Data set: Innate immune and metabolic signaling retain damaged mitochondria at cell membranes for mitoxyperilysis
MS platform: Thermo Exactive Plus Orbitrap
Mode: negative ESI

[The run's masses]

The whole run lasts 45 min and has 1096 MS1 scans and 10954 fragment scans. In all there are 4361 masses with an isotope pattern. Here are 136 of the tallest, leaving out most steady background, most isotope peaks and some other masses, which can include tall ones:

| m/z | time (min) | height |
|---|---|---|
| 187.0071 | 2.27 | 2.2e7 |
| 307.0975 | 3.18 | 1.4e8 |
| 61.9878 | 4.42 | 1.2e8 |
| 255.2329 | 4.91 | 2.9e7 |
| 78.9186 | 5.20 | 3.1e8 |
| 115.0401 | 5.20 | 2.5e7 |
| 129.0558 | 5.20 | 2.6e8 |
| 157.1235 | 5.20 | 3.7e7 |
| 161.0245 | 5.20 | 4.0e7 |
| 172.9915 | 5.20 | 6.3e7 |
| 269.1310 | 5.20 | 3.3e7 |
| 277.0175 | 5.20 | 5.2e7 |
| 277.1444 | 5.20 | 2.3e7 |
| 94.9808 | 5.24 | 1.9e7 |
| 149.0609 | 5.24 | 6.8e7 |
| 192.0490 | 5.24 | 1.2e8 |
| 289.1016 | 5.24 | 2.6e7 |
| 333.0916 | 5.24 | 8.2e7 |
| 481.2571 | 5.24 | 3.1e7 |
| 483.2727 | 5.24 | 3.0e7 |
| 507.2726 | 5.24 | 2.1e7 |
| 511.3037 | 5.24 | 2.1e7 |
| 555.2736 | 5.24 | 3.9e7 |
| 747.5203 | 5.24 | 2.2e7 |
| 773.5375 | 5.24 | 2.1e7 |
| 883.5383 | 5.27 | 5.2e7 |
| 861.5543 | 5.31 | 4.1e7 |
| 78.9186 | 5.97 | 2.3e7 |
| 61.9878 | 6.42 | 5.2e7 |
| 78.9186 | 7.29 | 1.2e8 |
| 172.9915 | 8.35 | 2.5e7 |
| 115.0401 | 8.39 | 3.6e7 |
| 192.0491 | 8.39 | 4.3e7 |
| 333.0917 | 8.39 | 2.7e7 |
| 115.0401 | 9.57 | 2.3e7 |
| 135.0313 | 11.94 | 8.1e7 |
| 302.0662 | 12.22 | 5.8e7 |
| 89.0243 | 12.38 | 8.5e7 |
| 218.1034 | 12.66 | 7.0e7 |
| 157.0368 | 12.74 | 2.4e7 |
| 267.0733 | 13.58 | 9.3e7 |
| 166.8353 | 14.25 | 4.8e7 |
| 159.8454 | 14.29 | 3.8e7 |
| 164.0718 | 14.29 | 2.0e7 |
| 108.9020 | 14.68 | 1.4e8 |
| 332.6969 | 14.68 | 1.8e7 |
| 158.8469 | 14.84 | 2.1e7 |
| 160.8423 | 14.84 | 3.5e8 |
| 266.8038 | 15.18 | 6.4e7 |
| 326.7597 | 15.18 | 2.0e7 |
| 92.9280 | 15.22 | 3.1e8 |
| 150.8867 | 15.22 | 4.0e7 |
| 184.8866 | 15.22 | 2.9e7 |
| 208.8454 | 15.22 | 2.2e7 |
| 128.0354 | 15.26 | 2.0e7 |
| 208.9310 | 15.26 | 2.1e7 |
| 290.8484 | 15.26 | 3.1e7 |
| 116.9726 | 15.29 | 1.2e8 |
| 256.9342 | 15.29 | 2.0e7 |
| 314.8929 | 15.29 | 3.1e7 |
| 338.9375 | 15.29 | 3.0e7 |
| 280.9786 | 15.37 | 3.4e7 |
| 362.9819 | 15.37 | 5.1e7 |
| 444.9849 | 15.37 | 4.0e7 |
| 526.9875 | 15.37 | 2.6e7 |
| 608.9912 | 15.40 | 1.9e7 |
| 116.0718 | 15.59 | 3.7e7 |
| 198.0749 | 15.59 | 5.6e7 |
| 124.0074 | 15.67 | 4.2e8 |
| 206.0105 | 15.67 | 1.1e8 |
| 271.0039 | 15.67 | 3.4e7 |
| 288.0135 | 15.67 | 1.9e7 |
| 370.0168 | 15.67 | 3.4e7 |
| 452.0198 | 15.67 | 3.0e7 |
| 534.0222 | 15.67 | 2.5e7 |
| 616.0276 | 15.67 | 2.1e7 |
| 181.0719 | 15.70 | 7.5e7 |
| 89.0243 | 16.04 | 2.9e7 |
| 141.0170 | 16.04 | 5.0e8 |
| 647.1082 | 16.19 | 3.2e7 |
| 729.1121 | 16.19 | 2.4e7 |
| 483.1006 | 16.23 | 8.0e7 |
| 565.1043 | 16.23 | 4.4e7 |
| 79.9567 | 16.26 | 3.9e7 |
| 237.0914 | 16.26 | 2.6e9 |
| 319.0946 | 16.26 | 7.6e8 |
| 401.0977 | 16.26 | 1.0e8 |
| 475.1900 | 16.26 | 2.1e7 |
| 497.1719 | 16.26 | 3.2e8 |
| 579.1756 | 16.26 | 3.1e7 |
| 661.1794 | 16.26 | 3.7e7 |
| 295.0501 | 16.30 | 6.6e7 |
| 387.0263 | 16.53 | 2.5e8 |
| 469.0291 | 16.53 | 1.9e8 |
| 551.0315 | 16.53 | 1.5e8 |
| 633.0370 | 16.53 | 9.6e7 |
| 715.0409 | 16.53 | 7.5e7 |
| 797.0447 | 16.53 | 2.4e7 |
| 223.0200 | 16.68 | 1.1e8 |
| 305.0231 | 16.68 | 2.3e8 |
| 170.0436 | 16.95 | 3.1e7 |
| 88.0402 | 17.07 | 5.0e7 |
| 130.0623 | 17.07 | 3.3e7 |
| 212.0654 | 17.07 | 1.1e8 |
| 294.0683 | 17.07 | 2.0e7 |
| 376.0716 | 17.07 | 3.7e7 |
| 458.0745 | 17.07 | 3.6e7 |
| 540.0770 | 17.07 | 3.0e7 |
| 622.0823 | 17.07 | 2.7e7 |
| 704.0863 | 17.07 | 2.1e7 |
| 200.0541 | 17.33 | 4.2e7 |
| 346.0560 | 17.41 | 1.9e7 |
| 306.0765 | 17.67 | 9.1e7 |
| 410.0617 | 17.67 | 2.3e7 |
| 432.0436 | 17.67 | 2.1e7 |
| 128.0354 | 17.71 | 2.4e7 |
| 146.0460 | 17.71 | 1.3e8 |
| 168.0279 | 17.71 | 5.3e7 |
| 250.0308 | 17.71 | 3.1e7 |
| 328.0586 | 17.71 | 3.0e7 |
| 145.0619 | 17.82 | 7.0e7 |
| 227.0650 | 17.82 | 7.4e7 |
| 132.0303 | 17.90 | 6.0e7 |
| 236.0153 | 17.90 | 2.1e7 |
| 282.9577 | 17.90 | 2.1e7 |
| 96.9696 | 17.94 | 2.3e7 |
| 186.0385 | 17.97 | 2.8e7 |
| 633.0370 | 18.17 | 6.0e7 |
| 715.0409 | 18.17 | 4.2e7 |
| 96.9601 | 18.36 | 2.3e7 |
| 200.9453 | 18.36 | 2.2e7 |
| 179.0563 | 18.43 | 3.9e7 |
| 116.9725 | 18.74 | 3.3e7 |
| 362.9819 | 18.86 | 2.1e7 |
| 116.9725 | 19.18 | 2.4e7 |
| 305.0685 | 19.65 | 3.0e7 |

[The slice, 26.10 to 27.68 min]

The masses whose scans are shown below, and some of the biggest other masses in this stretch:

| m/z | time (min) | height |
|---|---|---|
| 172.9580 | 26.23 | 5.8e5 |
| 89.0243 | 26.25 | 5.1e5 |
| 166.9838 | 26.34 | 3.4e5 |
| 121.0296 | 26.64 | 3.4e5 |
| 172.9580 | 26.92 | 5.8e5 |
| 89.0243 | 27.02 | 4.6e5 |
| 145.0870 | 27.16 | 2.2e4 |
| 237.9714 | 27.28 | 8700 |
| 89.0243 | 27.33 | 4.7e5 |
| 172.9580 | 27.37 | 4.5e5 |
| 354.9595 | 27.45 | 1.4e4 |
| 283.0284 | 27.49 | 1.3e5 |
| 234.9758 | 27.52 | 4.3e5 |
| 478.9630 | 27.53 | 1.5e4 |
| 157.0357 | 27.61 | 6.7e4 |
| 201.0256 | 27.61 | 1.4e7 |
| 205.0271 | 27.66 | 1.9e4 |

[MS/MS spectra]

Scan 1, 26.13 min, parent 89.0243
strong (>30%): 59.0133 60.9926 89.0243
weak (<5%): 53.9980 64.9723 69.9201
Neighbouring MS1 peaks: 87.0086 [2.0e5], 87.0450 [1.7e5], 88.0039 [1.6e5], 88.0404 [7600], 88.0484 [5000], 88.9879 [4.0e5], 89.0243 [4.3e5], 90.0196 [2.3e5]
Best ion formula, uncertain: C3H5O3-.
Chance of each structure for C3H6O3 [M-H]-:
Methoxyacetic acid, COCC(=O)O 0.04
oxetane-2,2-diol, OC1(O)CCO1 0.04
2-methyloxirane-2,3-diol, CC1(O)OC1O 0.03
not listed 0.89

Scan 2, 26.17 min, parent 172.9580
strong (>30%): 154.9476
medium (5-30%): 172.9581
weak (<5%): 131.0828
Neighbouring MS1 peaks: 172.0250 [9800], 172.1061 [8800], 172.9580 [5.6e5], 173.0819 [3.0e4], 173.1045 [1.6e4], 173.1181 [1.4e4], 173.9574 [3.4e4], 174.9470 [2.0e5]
Reads as inorganic or metal-containing ion.

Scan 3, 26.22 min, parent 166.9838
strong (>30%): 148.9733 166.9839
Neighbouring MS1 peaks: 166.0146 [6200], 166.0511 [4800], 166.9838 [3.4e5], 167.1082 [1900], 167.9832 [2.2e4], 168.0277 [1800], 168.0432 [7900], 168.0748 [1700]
Likely iron adduct ion: FeC3H11O2S-.

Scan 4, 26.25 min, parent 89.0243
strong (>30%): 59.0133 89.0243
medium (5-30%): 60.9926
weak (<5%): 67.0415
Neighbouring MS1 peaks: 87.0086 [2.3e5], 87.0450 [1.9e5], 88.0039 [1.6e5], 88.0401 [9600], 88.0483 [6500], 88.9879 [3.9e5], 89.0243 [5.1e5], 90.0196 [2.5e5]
Best ion formula, uncertain: C3H5O3-.

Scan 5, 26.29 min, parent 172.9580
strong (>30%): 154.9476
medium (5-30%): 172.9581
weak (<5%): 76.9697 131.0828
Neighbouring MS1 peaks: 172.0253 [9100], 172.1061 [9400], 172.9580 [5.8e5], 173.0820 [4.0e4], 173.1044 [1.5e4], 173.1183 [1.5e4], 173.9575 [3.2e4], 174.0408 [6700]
Reads as inorganic or metal-containing ion.

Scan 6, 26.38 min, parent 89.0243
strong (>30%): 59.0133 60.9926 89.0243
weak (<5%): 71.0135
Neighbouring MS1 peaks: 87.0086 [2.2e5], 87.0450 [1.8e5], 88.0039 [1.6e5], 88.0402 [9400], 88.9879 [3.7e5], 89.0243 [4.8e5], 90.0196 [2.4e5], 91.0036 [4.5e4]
C3H5O3-; most likely C3H6O3 as [M-H]-. No structure assigned.
Chance of each structure for C3H6O3 [M-H]-:
3-hydroxypropionic acid, O=C(O)CCO 0.49
Dihydroxyacetone, O=C(CO)CO 0.14
oxetane-2,2-diol, OC1(O)CCO1 0.03
not listed 0.34

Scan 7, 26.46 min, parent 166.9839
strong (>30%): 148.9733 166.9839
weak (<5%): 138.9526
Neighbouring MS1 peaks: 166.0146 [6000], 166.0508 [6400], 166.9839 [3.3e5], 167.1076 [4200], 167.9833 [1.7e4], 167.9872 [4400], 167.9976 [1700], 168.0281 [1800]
Likely iron adduct ion: FeC3H11O2S-. A better scan would help confirm this.

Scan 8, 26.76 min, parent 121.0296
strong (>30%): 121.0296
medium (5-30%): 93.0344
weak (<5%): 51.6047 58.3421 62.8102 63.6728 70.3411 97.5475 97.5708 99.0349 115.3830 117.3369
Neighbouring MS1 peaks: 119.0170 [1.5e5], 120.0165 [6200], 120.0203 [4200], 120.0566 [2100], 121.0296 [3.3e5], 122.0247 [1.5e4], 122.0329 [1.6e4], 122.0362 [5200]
Composition C7H5O2-; not identified further. A better scan would help confirm this.

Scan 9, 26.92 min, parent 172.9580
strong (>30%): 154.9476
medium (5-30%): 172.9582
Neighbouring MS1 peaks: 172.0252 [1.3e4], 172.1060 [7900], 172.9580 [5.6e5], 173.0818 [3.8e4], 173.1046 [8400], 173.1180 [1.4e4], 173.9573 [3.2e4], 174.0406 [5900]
Reads as inorganic or metal-containing ion.

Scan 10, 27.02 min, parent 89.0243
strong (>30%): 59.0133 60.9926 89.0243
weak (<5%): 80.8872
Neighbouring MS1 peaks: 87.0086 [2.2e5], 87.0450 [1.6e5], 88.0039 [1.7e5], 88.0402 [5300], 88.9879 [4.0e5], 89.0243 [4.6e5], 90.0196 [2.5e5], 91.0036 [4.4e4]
C3H5O3-; most likely C3H6O3 as [M-H]-. No structure assigned.
Chance of each structure for C3H6O3 [M-H]-:
3-hydroxypropionic acid, O=C(O)CCO 0.14
oxetane-2,2-diol, OC1(O)CCO1 0.08
Methoxyacetic acid, COCC(=O)O 0.06
2-methyloxirane-2,3-diol, CC1(O)OC1O 0.06
2-(hydroxymethyl)oxiran-2-ol, OCC1(O)CO1 0.05
not listed 0.61

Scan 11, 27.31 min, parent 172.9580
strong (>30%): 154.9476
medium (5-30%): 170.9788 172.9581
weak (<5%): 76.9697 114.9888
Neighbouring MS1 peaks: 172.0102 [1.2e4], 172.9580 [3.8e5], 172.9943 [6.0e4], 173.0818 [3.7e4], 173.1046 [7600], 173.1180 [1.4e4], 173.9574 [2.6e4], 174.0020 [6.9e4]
Reads as inorganic or metal-containing ion.

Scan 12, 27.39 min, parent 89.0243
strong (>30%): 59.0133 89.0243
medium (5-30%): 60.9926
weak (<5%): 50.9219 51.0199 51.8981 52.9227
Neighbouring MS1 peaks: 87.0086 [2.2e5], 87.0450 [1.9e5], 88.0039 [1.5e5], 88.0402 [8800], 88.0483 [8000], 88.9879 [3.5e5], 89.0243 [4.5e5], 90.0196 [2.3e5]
C3H5O3-; most likely C3H6O3 as [M-H]-. No structure assigned.
Chance of each structure for C3H6O3 [M-H]-:
3-hydroxypropionic acid, O=C(O)CCO 0.49
Dihydroxyacetone, O=C(CO)CO 0.14
oxetane-2,2-diol, OC1(O)CCO1 0.03
not listed 0.34

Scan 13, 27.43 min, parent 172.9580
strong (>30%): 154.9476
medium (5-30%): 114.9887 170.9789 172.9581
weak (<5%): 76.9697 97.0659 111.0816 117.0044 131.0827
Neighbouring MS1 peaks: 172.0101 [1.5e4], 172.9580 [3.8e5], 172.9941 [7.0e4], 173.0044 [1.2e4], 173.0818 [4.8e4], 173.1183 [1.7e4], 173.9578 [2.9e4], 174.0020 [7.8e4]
Reads as inorganic or metal-containing ion.

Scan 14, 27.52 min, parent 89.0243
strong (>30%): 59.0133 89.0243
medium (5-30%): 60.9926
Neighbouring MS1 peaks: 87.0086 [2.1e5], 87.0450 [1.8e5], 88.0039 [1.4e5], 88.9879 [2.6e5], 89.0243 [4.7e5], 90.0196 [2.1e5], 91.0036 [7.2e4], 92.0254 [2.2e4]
Best ion formula, uncertain: C3H5O3-.
Chance of each structure for C3H6O3 [M-H]-:
3-hydroxypropionic acid, O=C(O)CCO 0.05
oxetane-2,2-diol, OC1(O)CCO1 0.05
Methoxyacetic acid, COCC(=O)O 0.04
2-methyloxirane-2,3-diol, CC1(O)OC1O 0.04
2-(hydroxymethyl)oxiran-2-ol, OCC1(O)CO1 0.03
not listed 0.79

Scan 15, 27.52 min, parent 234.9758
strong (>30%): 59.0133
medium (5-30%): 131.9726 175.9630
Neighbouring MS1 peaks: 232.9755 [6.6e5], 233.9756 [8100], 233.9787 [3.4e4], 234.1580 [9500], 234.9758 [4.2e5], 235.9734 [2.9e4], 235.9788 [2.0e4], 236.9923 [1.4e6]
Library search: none. Candidate ion formulas, none certain: C6H4ClN2O6- 0.21. By mass alone: 59.0133 C2H3O2-.

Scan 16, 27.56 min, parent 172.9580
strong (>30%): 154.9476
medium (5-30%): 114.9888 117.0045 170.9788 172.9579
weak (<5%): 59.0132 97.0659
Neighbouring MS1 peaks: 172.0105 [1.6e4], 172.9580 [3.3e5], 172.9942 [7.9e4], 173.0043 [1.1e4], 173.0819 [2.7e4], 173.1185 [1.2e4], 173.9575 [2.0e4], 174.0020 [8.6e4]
Reads as inorganic or metal-containing ion.

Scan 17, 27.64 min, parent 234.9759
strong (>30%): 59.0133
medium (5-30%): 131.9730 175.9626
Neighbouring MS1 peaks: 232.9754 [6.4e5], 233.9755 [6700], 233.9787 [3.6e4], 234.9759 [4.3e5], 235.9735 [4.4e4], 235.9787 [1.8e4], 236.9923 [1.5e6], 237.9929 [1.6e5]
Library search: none. Candidate ion formulas, none certain: C6H4ClN2O6- 0.27. By mass alone: 59.0133 C2H3O2-.

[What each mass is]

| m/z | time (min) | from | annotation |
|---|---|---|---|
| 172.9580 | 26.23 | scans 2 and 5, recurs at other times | probably an inorganic or metal-containing ion (perhaps background, or a peak's tail) |
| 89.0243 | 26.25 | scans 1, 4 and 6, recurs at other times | probably C3H6O3 [M-H]- (perhaps background, or a peak's tail) |
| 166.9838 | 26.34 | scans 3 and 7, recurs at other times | probably an iron adduct ion (perhaps background, or a peak's tail) |
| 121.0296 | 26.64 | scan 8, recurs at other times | probably C7H5O2- (perhaps background, or a peak's tail) |
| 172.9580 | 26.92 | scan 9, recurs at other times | probably an inorganic or metal-containing ion (perhaps background, or a peak's tail) |
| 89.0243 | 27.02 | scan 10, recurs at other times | probably C3H6O3 [M-H]- (perhaps background, or a peak's tail) |
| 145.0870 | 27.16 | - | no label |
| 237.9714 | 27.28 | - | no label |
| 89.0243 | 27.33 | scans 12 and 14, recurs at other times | probably C3H6O3 [M-H]- (perhaps background, or a peak's tail) |
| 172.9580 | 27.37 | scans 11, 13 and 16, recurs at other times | probably an inorganic or metal-containing ion (perhaps background, or a peak's tail) |
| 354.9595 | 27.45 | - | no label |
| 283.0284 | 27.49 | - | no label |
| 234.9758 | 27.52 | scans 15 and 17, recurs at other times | no label (perhaps background, or a peak's tail) |
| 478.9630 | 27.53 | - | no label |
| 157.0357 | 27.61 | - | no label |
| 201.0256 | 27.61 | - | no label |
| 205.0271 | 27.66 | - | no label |